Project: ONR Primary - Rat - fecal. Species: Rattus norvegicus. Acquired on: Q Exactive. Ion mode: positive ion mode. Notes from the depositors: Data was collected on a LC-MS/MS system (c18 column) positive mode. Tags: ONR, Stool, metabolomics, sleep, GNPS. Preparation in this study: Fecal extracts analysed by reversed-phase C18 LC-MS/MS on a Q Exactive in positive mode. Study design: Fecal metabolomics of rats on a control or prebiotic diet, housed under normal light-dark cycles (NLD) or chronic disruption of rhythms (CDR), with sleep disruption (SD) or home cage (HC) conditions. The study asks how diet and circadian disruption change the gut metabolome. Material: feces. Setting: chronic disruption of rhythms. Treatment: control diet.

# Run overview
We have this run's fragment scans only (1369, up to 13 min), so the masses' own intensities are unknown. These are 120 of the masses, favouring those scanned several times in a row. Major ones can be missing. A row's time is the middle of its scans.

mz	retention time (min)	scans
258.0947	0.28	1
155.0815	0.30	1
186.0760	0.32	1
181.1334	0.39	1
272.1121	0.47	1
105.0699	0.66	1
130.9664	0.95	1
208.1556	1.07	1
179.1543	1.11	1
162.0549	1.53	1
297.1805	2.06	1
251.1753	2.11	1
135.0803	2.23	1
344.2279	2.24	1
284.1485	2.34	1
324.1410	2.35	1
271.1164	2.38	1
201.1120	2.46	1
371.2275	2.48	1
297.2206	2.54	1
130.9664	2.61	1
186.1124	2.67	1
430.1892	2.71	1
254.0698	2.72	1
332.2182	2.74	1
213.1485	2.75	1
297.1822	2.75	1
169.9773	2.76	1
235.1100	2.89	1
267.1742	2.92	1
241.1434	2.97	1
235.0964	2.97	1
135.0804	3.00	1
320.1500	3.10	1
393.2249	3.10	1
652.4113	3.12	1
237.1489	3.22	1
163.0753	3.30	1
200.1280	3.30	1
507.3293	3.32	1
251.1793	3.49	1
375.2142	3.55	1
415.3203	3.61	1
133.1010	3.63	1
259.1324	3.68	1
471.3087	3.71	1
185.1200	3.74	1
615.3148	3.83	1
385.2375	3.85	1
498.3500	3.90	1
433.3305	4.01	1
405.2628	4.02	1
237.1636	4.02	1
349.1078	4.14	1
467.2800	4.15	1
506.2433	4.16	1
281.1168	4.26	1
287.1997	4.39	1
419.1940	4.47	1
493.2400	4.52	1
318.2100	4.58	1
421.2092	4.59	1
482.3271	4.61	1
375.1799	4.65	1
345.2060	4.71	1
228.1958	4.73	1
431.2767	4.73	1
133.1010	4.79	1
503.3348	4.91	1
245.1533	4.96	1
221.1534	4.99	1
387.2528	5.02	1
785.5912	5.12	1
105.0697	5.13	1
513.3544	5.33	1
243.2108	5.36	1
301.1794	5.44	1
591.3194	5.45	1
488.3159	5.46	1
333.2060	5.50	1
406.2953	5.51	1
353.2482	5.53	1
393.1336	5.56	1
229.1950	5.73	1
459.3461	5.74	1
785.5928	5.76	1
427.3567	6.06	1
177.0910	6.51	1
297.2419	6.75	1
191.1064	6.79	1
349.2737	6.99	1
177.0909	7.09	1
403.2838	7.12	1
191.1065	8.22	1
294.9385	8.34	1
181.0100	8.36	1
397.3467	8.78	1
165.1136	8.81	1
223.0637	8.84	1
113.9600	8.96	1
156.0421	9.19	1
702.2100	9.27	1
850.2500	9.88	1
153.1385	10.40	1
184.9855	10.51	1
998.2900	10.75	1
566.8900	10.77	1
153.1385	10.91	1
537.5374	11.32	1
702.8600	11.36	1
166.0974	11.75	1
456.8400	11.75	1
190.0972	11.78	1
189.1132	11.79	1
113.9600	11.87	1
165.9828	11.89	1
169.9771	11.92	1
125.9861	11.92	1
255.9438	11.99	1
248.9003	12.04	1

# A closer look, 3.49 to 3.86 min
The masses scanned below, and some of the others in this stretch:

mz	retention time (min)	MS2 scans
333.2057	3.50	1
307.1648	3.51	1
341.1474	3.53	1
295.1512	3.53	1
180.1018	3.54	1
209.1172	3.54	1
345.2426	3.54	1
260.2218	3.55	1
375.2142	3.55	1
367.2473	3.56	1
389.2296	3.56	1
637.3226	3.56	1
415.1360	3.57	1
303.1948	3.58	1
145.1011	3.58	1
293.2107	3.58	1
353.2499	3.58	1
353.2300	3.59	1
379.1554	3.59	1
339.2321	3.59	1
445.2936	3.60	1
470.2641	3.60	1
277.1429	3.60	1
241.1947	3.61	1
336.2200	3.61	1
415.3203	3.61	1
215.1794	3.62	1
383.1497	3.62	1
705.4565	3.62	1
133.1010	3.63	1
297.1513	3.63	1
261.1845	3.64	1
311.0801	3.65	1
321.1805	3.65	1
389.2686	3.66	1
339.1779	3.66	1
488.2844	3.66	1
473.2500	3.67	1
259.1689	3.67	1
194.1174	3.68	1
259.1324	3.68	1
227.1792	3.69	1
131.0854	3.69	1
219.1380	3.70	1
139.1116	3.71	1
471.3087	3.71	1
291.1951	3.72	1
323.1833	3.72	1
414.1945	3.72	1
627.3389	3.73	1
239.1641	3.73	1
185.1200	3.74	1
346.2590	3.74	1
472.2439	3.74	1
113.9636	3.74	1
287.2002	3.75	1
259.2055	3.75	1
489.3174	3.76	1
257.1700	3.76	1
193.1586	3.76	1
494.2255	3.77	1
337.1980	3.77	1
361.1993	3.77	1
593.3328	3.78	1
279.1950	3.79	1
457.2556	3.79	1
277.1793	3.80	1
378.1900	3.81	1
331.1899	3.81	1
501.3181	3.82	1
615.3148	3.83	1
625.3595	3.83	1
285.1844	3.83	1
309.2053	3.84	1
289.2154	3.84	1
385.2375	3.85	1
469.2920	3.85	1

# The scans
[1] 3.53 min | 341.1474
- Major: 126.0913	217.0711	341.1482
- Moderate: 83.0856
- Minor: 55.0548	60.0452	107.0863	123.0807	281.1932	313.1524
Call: Best ion formula, uncertain: C17H22N2NaO4+. This scan alone may not settle the call.
Assigned peaks: m/z 55.0548 C4H7+ | m/z 60.0452 C2H6NO+ | m/z 83.0856 C6H11+ | m/z 107.0863 C8H11+ | m/z 123.0807 C8H11O+ | m/z 126.0913 C7H12NO+ | m/z 217.0711 C10H12NNaO3+• | m/z 313.1524 C16H22N2NaO3+ (loss of CO) | m/z 341.1482 C17H22N2NaO4+ precursor

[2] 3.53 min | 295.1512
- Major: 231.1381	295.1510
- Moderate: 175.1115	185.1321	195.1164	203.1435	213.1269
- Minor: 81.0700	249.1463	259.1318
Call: Mass differences fit 2 H2O to 259.1318, CH2O2 to 249.1463. Small ions: 81.0700 C6H9+.

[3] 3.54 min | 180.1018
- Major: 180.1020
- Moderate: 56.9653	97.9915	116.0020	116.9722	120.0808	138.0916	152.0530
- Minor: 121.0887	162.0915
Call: Best ion formula, uncertain: C10H14NO2+.

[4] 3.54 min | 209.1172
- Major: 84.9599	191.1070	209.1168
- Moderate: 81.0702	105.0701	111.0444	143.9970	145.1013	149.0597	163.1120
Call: Ion formula C12H17O3+; adduct and structure open.
Assigned peaks: m/z 81.0702 C6H9+ | m/z 105.0701 C8H9+ | m/z 111.0444 C6H7O2+ (loss of C6H10O) | m/z 145.1013 C11H13+ (loss of CH2O2 + H2O) | m/z 149.0597 C9H9O2+ (loss of C3H8O) | m/z 163.1120 C11H15O+ (loss of CH2O2) | m/z 191.1070 C12H15O2+ (loss of H2O) | m/z 209.1168 C12H17O3+ precursor

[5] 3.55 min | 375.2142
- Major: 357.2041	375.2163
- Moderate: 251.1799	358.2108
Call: Tentatively Prostaglandin E2, CCCCCC(O)C=CC1C(O)CC(=O)C1CC=CCCCC(=O)O or a related isomer (C20H32O5, [M+Na]+).
Assigned peaks: m/z 251.1799 C19H23+ | m/z 357.2041 C20H30NaO4+ (loss of H2O) | m/z 358.2108 C20H31NaO4+• | m/z 375.2163 C20H32NaO5+ precursor
Candidates for C20H32O5 [M+Na]+, with the chance of each: Prostaglandin E2, CCCCCC(O)C=CC1C(O)CC(=O)C1CC=CCCCC(=O)O 0.34 | PGI2, CCCCCC(O)C=CC1C(O)CC2OC(=CCCCC(=O)O)CC21 0.27 | Prostaglandin H2, CCCCCC(O)C=CC1C2CC(OO2)C1CC=CCCCC(=O)O 0.08 | other 0.31

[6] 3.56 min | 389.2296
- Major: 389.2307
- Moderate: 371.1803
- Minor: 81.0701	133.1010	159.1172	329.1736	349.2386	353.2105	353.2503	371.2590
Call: Best ion formula, uncertain: C21H34NaO5+.
Assigned peaks: m/z 81.0701 C6H9+ | m/z 133.1010 C10H13+ | m/z 159.1172 C12H15+ | m/z 329.1736 C18H26NaO4+ (loss of C3H8O) | m/z 349.2386 C21H33O4+ (loss of HNaO) | m/z 389.2307 C21H34NaO5+ precursor
Candidates for C21H34O5 [M+Na]+, with the chance of each: CC12CCC(O)CC1CCC1C2C(O)CC2(C)C1CCC2(O)C(=O)CO 0.26 | sinulariol I, COC(=O)C1=CCCC(C)(O)C=CC2(C(C)C)CCC(C)(O)C(CC1)O2 0.05 | other 0.69

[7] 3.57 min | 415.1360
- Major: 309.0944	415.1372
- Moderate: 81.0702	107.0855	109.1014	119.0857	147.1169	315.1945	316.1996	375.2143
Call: Best ion formula, uncertain: C20H24NaO8+.
Assigned peaks: m/z 81.0702 C6H9+ | m/z 107.0855 C8H11+ | m/z 109.1014 C8H13+ | m/z 119.0857 C9H11+ | m/z 147.1169 C11H15+ | m/z 309.0944 C13H18NaO7+ | m/z 415.1372 C20H24NaO8+ precursor

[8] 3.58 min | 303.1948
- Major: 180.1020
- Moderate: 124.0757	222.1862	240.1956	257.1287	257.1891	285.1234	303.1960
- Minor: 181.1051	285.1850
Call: Ion formula C19H27O3+; adduct and structure open. Another ion of the same compound would help confirm this. Much of the strong signal is not assigned to this ion.

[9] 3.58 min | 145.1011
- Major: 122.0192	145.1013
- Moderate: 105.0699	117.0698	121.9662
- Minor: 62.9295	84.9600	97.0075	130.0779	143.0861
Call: Ion formula C11H13+; adduct and structure open. This scan alone may not settle the call.

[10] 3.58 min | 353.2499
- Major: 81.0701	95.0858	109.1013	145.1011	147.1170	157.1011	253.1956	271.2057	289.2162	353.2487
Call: Small ions: 147.1170 C11H15+, 145.1011 C11H13+, 109.1013 C8H13+, 95.0858 C7H11+, 81.0701 C6H9+.

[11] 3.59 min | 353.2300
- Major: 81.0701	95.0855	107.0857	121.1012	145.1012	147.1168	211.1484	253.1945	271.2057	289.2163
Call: Small ions: 147.1168 C11H15+, 145.1012 C11H13+, 121.1012 C9H13+, 107.0857 C8H11+, 95.0855 C7H11+, 81.0701 C6H9+.

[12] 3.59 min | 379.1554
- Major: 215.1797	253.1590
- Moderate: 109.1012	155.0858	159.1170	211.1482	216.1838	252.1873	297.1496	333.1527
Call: Small ions: 159.1170 C12H15+, 155.0858 C12H11+, 109.1012 C8H13+.

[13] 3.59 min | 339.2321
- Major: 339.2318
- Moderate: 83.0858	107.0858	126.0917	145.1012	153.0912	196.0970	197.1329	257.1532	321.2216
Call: Best ion formula, uncertain: C23H31O2+. This scan alone may not settle the call.
Assigned peaks: m/z 83.0858 C6H11+ | m/z 107.0858 C8H11+ | m/z 145.1012 C11H13+ | m/z 153.0912 C9H13O2+ | m/z 197.1329 C15H17+ | m/z 257.1532 C17H21O2+ (loss of C6H10) | m/z 321.2216 C23H29O+ (loss of H2O) | m/z 339.2318 C23H31O2+ precursor

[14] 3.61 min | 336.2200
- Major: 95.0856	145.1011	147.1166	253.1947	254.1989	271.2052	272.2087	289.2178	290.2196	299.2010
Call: Small ions: 147.1166 C11H15+, 145.1011 C11H13+, 95.0856 C7H11+.

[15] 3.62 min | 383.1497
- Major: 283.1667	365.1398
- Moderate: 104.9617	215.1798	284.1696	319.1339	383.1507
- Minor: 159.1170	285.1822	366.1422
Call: Best ion formula, uncertain: C17H28NaO6S+.
Assigned peaks: m/z 104.9617 H2NaO3S+ | m/z 159.1170 C12H15+ | m/z 215.1798 C16H23+ | m/z 285.1822 C17H26NaO2+ (loss of H2O4S) | m/z 319.1339 C16H24NaO3S+ (loss of CH2O2 + H2O) | m/z 365.1398 C17H26NaO5S+ (loss of H2O) | m/z 383.1507 C17H28NaO6S+ precursor

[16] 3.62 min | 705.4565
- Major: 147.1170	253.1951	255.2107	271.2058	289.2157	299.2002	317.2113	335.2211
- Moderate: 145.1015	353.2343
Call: Appears at about the same time as scan 5, and the two masses fit one molecule, C20H32O5, as [M+Na]+ there and [2M+H]+ here. So this ion is probably C40H65O10+.
Assigned peaks: m/z 145.1015 C11H13+ | m/z 147.1170 C11H15+ | m/z 253.1951 C19H25+ | m/z 255.2107 C19H27+ | m/z 271.2058 C19H27O+ | m/z 289.2157 C19H29O2+ | m/z 299.2002 C20H27O2+ | m/z 317.2113 C20H29O3+ | m/z 335.2211 C20H31O4+

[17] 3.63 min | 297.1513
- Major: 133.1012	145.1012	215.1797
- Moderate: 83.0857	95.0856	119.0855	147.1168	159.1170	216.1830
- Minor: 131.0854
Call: Formula candidates: C16H25O3S+ 0.53. If C16H25O3S+: peaks explained: 215.1797 C16H23+, 159.1170 C12H15+, 147.1168 C11H15+, 145.1012 C11H13+, 133.1012 C10H13+, 131.0854 C10H11+, 119.0855 C9H11+, 95.0856 C7H11+, 83.0857 C6H11+.

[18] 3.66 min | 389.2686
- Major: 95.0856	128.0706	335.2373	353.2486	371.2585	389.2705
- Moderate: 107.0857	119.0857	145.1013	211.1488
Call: Likely formula C24H40O6 ([M+H-2H2O]+, ion C24H37O4+).
Assigned peaks: m/z 95.0856 C7H11+ | m/z 107.0857 C8H11+ | m/z 119.0857 C9H11+ | m/z 145.1013 C11H13+ | m/z 211.1488 C16H19+ | m/z 335.2373 C24H31O+ (loss of 3 H2O) | m/z 353.2486 C24H33O2+ (loss of 2 H2O) | m/z 371.2585 C24H35O3+ (loss of H2O) | m/z 389.2705 C24H37O4+ precursor
Candidates, with the chance of each: 3beta,7alpha,12alpha-Trihydroxychol-5-en-24-oic Acid, CC(CCC(=O)O)C1CCC2C3C(O)C=C4CC(O)CCC4(C)C3CC(O)C12C as [M+H-H2O]+ 0.11 | CC(CCC(=O)O)C1CCC2C3C(O)C(O)C4CC(O)CCC4(C)C3CC(O)C12C as [M+H-2H2O]+ 0.05 | CC(CCC(=O)O)C1CCC2C3C(=O)C(O)C4CC(O)CCC4(C)C3CCC12C as [M+H-H2O]+ 0.04 | other 0.80

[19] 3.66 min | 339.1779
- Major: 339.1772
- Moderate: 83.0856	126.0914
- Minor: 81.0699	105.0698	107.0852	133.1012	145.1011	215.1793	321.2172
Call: Small ions: 145.1011 C11H13+, 133.1012 C10H13+, 126.0914 C7H12NO+, 107.0852 C8H11+, 105.0698 C8H9+, 83.0856 C6H11+, 81.0699 C6H9+.

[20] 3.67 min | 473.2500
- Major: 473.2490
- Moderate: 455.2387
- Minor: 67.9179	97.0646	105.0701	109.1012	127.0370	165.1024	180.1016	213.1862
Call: Best ion formula, uncertain: C25H38NaO7+. This scan alone may not settle the call.

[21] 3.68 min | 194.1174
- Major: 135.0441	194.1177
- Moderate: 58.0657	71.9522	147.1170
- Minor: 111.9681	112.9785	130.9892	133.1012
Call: Likely formula C11H16NO2 ([M]+, ion C11H16NO2+).
Assigned peaks: m/z 58.0657 C3H8N+ | m/z 133.1012 C10H13+ (loss of CH3NO2) | m/z 135.0441 C8H7O2+ (loss of C3H9N) | m/z 194.1177 C11H16NO2+ precursor
Candidates for C11H16NO2 [M]+, with the chance of each: (4-carboxyphenyl)methyl-trimethylazanium, C[N+](C)(C)Cc1ccc(C(=O)O)cc1 0.48 | (3-carboxyphenyl)methyl-trimethylazanium, C[N+](C)(C)Cc1cccc(C(=O)O)c1 0.03 | other 0.49

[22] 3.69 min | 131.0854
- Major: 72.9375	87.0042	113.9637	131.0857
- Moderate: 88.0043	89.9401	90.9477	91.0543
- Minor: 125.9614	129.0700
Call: Small ions: 129.0700 C10H9+, 91.0543 C7H7+.

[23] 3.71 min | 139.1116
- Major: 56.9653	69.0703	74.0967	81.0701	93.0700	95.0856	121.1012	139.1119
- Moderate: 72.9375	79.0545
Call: Ion formula C9H15O+; adduct and structure open.
Assigned peaks: m/z 69.0703 C5H9+ (loss of C4H6O) | m/z 79.0545 C6H7+ (loss of C3H8O) | m/z 81.0701 C6H9+ (loss of C3H6O) | m/z 93.0700 C7H9+ (loss of C2H6O) | m/z 95.0856 C7H11+ (loss of C2H4O) | m/z 121.1012 C9H13+ (loss of H2O) | m/z 139.1119 C9H15O+ precursor
Candidates, with the chance of each: Trans,cis-2,6-Nonadienal, CCC=CCCC=CC=O as [M+H]+ 0.10 | 4-Hydroxynonenal, CCCCCC(O)C=CC=O as [M+H-H2O]+ 0.05 | 2-prop-2-enylcyclohexan-1-one, C=CCC1CCCCC1=O as [M+H]+ 0.03 | other 0.82

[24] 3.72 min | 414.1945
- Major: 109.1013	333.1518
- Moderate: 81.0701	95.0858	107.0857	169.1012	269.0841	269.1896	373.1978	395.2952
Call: Likely formula C20H28O6S ([M+NH4]+, ion C20H32NO6S+). This scan alone may not settle the call.
Assigned peaks: m/z 81.0701 C6H9+ | m/z 95.0858 C7H11+ | m/z 107.0857 C8H11+ | m/z 109.1013 C8H13+ | m/z 169.1012 C13H13+ | m/z 269.0841 C13H17O4S+ | m/z 269.1896 C19H25O+ | m/z 333.1518 C19H25O3S+

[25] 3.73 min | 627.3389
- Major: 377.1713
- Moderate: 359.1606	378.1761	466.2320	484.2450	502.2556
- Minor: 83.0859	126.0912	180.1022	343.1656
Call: Best ion formula, uncertain: C33H47N4O8+.
Assigned peaks: m/z 83.0859 C6H11+ | m/z 126.0912 C7H12NO+ | m/z 180.1022 C10H14NO2+ | m/z 343.1656 C19H23N2O4+ | m/z 359.1606 C19H23N2O5+ | m/z 377.1713 C19H25N2O6+ | m/z 466.2320 C23H34N2O8+• | m/z 484.2450 C26H34N3O6+ | m/z 502.2556 C26H36N3O7+

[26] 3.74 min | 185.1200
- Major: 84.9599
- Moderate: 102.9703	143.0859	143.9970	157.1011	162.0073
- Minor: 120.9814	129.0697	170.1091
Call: Small ions: 157.1011 C12H13+, 143.0859 C11H11+.

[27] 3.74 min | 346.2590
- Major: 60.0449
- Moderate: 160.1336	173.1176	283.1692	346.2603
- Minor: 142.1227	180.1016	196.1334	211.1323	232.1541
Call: Best ion formula, uncertain: C18H36NO5+. This scan alone may not settle the call.
Assigned peaks: m/z 60.0449 C2H6NO+ | m/z 142.1227 C8H16NO+ | m/z 160.1336 C8H18NO2+ | m/z 173.1176 C9H17O3+ | m/z 180.1016 C10H14NO2+ | m/z 232.1541 C11H22NO4+ | m/z 346.2603 C18H36NO5+ precursor

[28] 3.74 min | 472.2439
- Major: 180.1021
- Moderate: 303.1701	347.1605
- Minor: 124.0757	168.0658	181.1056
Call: Ion formula C25H34N3O6+; adduct and structure open. This scan alone may not settle the call.
Assigned peaks: m/z 124.0757 C7H10NO+ | m/z 168.0658 C8H10NO3+ | m/z 180.1021 C10H14NO2+ | m/z 303.1701 C17H23N2O3+ | m/z 347.1605 C18H23N2O5+

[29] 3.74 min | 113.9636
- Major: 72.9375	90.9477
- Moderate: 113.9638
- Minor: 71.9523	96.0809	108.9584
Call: Likely iron adduct ion: FeC2H4NO+.

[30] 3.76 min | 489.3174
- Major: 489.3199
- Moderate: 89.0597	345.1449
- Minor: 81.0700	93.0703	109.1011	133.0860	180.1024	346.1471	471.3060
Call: Best ion formula, uncertain: C27H46NaO6+. This scan alone may not settle the call.
Assigned peaks: m/z 81.0700 C6H9+ | m/z 93.0703 C7H9+ | m/z 109.1011 C8H13+ | m/z 489.3199 C27H46NaO6+ precursor

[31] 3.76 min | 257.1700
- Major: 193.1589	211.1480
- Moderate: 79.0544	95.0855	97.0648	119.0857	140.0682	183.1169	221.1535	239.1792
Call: Small ions: 97.0648 C6H9O+, 95.0855 C7H11+, 79.0544 C6H7+.

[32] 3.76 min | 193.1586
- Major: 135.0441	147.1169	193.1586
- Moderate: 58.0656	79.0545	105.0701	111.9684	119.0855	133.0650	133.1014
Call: Ion formula C13H21O+; adduct and structure open.
Assigned peaks: m/z 79.0545 C6H7+ | m/z 105.0701 C8H9+ (loss of C5H12O) | m/z 119.0855 C9H11+ (loss of C4H10O) | m/z 133.1014 C10H13+ (loss of C3H8O) | m/z 147.1169 C11H15+ (loss of C2H6O) | m/z 193.1586 C13H21O+ precursor

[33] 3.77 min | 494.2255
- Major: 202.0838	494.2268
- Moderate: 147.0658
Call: Best ion formula, uncertain: C25H33N3NaO6+. Another ion of the same compound would help confirm this.
Assigned peaks: m/z 147.0658 C6H11O4+ | m/z 202.0838 C10H13NNaO2+ | m/z 494.2268 C25H33N3NaO6+ precursor

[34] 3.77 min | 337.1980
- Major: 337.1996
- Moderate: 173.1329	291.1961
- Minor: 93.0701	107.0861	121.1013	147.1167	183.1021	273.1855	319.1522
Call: Small ions: 173.1329 C13H17+, 147.1167 C11H15+, 121.1013 C9H13+, 107.0861 C8H11+, 93.0701 C7H9+.

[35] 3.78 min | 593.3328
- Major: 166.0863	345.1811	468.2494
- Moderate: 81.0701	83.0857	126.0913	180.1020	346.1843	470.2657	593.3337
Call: [M+H]+ of C33H44N4O6; best candidate, uncertain: Urobilinogen, CCC1=C(C)C(Cc2[nH]c(Cc3[nH]c(CC4NC(=O)C(C)=C4CC)c(C)c3CCC(=O)O)c(CCC(=O)O)c2C)NC1=O. Likely class: Tetrapyrroles and derivatives.
Assigned peaks: m/z 81.0701 C6H9+ | m/z 83.0857 C6H11+ | m/z 126.0913 C7H12NO+ | m/z 166.0863 C9H12NO2+ | m/z 180.1020 C10H14NO2+ | m/z 345.1811 C19H25N2O4+ | m/z 468.2494 C26H34N3O5+ | m/z 470.2657 C26H36N3O5+ | m/z 593.3337 C33H45N4O6+ precursor
Candidates for C33H44N4O6 [M+H]+, with the chance of each: Urobilinogen, CCC1=C(C)C(Cc2[nH]c(Cc3[nH]c(CC4NC(=O)C(C)=C4CC)c(C)c3CCC(=O)O)c(CCC(=O)O)c2C)NC1=O 0.54 | other 0.46

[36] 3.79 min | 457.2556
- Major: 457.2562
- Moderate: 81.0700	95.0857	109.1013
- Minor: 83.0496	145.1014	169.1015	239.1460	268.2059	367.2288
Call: Best ion formula, uncertain: C25H38NaO6+. This scan alone may not settle the call.
Assigned peaks: m/z 81.0700 C6H9+ | m/z 83.0496 C5H7O+ | m/z 95.0857 C7H11+ | m/z 109.1013 C8H13+ | m/z 145.1014 C11H13+ | m/z 169.1015 C13H13+ | m/z 457.2562 C25H38NaO6+ precursor

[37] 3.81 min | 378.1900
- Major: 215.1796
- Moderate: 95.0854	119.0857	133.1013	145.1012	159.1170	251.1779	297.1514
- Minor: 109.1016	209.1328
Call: Small ions: 159.1170 C12H15+, 145.1012 C11H13+, 133.1013 C10H13+, 119.0857 C9H11+, 109.1016 C8H13+, 95.0854 C7H11+.

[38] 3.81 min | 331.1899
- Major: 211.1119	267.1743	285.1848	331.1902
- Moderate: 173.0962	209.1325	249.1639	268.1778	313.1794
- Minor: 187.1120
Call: Tentatively 15-Hydroxy-7-oxodehydroabietic acid, CC(C)(O)c1ccc2c(c1)C(=O)CC1C(C)(C(=O)O)CCCC21C or a related isomer (C20H26O4, [M+H]+).
Assigned peaks: m/z 173.0962 C12H13O+ | m/z 187.1120 C13H15O+ | m/z 209.1325 C16H17+ | m/z 211.1119 C15H15O+ | m/z 249.1639 C19H21+ | m/z 267.1743 C19H23O+ (loss of CH2O2 + H2O) | m/z 285.1848 C19H25O2+ (loss of CH2O2) | m/z 313.1794 C20H25O3+ (loss of H2O) | m/z 331.1902 C20H27O4+ precursor
Candidates for C20H26O4 [M+H]+, with the chance of each: 15-Hydroxy-7-oxodehydroabietic acid, CC(C)(O)c1ccc2c(c1)C(=O)CC1C(C)(C(=O)O)CCCC21C 0.25 | C=C(CO)c1ccc2c(c1)C(O)CC1C(C)(C(=O)O)CCCC21C 0.12 | other 0.63

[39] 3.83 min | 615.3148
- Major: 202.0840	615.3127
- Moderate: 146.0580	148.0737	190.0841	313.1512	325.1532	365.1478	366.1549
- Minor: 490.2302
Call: Appears at about the same time as scan 35, and together they fit one molecule, C33H44N4O6, as [M+H]+ there and [M+Na]+ here. [M+Na]+ of C33H44N4O6; best candidate, uncertain: Urobilinogen, CCC1=C(C)C(Cc2[nH]c(Cc3[nH]c(CC4NC(=O)C(C)=C4CC)c(C)c3CCC(=O)O)c(CCC(=O)O)c2C)NC1=O.
Assigned peaks: m/z 146.0580 C7H9NNaO+ | m/z 148.0737 C7H11NNaO+ | m/z 190.0841 C9H13NNaO2+ | m/z 202.0840 C10H13NNaO2+ | m/z 325.1532 C17H22N2NaO3+ | m/z 365.1478 C19H22N2NaO4+ | m/z 490.2302 C26H33N3NaO5+ | m/z 615.3127 C33H44N4NaO6+ precursor
Candidates for C33H44N4O6 [M+Na]+, with the chance of each: Urobilinogen, CCC1=C(C)C(Cc2[nH]c(Cc3[nH]c(CC4NC(=O)C(C)=C4CC)c(C)c3CCC(=O)O)c(CCC(=O)O)c2C)NC1=O 0.69 | CCC1=C(C)C(Cc2[nH]c(Cc3[nH]c(CC4NC(=O)C(CC)=C4C)c(C)c3CCC(=O)O)c(CCC(=O)O)c2C)NC1=O 0.08 | other 0.23

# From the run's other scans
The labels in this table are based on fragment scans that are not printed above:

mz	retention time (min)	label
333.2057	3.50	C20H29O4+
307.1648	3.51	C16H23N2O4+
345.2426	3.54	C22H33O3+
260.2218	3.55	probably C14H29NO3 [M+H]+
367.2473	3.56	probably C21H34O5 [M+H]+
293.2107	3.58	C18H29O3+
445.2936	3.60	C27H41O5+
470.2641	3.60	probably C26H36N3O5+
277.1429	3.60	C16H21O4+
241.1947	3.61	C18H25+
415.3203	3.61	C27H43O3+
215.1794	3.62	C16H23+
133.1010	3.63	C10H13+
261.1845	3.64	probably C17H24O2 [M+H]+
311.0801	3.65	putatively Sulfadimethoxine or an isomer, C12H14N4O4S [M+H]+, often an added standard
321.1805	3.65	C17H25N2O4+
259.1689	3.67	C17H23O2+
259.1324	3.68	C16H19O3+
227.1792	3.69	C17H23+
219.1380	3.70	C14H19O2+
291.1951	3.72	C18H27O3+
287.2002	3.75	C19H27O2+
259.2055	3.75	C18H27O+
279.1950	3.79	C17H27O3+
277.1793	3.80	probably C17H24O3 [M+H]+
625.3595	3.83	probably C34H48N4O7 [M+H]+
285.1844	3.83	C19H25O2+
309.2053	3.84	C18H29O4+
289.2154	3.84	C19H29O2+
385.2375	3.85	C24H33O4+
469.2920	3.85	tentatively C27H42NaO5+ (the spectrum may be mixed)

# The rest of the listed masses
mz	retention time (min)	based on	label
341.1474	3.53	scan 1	tentatively C17H22N2NaO4+
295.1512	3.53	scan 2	not assigned
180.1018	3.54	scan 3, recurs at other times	tentatively C10H14NO2+ (perhaps background, or a peak's tail)
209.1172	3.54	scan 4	C12H17O3+
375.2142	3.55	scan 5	tentatively Prostaglandin E2 or an isomer, C20H32O5 [M+Na]+
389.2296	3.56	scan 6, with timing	probably [M+Na]+ of the molecule that gives 367.2473 (C21H34O5)
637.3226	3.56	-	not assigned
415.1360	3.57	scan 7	tentatively C20H24NaO8+
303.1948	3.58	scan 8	probably C19H27O3+ (the spectrum may be mixed)
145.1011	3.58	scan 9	probably C11H13+
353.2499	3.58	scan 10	not assigned
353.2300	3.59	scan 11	not assigned
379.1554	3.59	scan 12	not assigned
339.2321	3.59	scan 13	tentatively C23H31O2+
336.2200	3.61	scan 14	not assigned
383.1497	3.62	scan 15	tentatively C17H28NaO6S+
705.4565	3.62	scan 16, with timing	probably [2M+H]+ of the molecule that gives 375.2142 (tentatively Prostaglandin E2 or an isomer)
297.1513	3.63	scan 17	not assigned
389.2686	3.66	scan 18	probably C24H40O6 [M+H-2H2O]+
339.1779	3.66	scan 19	not assigned
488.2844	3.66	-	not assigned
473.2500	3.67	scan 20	tentatively C25H38NaO7+
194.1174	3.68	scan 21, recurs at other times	probably C11H16NO2 [M]+ (perhaps background, or a peak's tail)
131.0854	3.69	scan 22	not assigned
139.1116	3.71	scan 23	C9H15O+
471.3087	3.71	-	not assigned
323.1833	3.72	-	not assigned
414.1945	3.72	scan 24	probably C20H28O6S [M+NH4]+
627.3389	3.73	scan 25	tentatively C33H47N4O8+
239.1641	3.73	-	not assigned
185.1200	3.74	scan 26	not assigned
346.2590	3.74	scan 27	tentatively C18H36NO5+
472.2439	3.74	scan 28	probably C25H34N3O6+
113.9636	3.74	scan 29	probably an iron adduct ion
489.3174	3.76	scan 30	tentatively C27H46NaO6+
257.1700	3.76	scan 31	not assigned
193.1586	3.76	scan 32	C13H21O+
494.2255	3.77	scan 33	tentatively C25H33N3NaO6+
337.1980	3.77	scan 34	not assigned
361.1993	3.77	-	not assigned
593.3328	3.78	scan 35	tentatively Urobilinogen, C33H44N4O6 [M+H]+
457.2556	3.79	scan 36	tentatively C25H38NaO6+
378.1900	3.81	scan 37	not assigned
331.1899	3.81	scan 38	tentatively 15-Hydroxy-7-oxodehydroabietic acid or an isomer, C20H26O4 [M+H]+
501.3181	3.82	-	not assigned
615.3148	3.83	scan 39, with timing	probably [M+Na]+ of the molecule that gives 593.3328 (tentatively Urobilinogen)

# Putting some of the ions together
- At 3.55 min, 2 masses probably come from one molecule, tentatively Prostaglandin E2 or an isomer (C20H32O5): 375.2142 [M+Na]+ and 705.4565 [2M+H]+.
- At 3.56 min, 2 masses probably come from one molecule, C21H34O5: 367.2473 [M+H]+ and 389.2296 [M+Na]+.
- At 3.78 min, 2 masses probably come from one molecule, tentatively Urobilinogen (C33H44N4O6): 593.3328 [M+H]+ and 615.3148 [M+Na]+.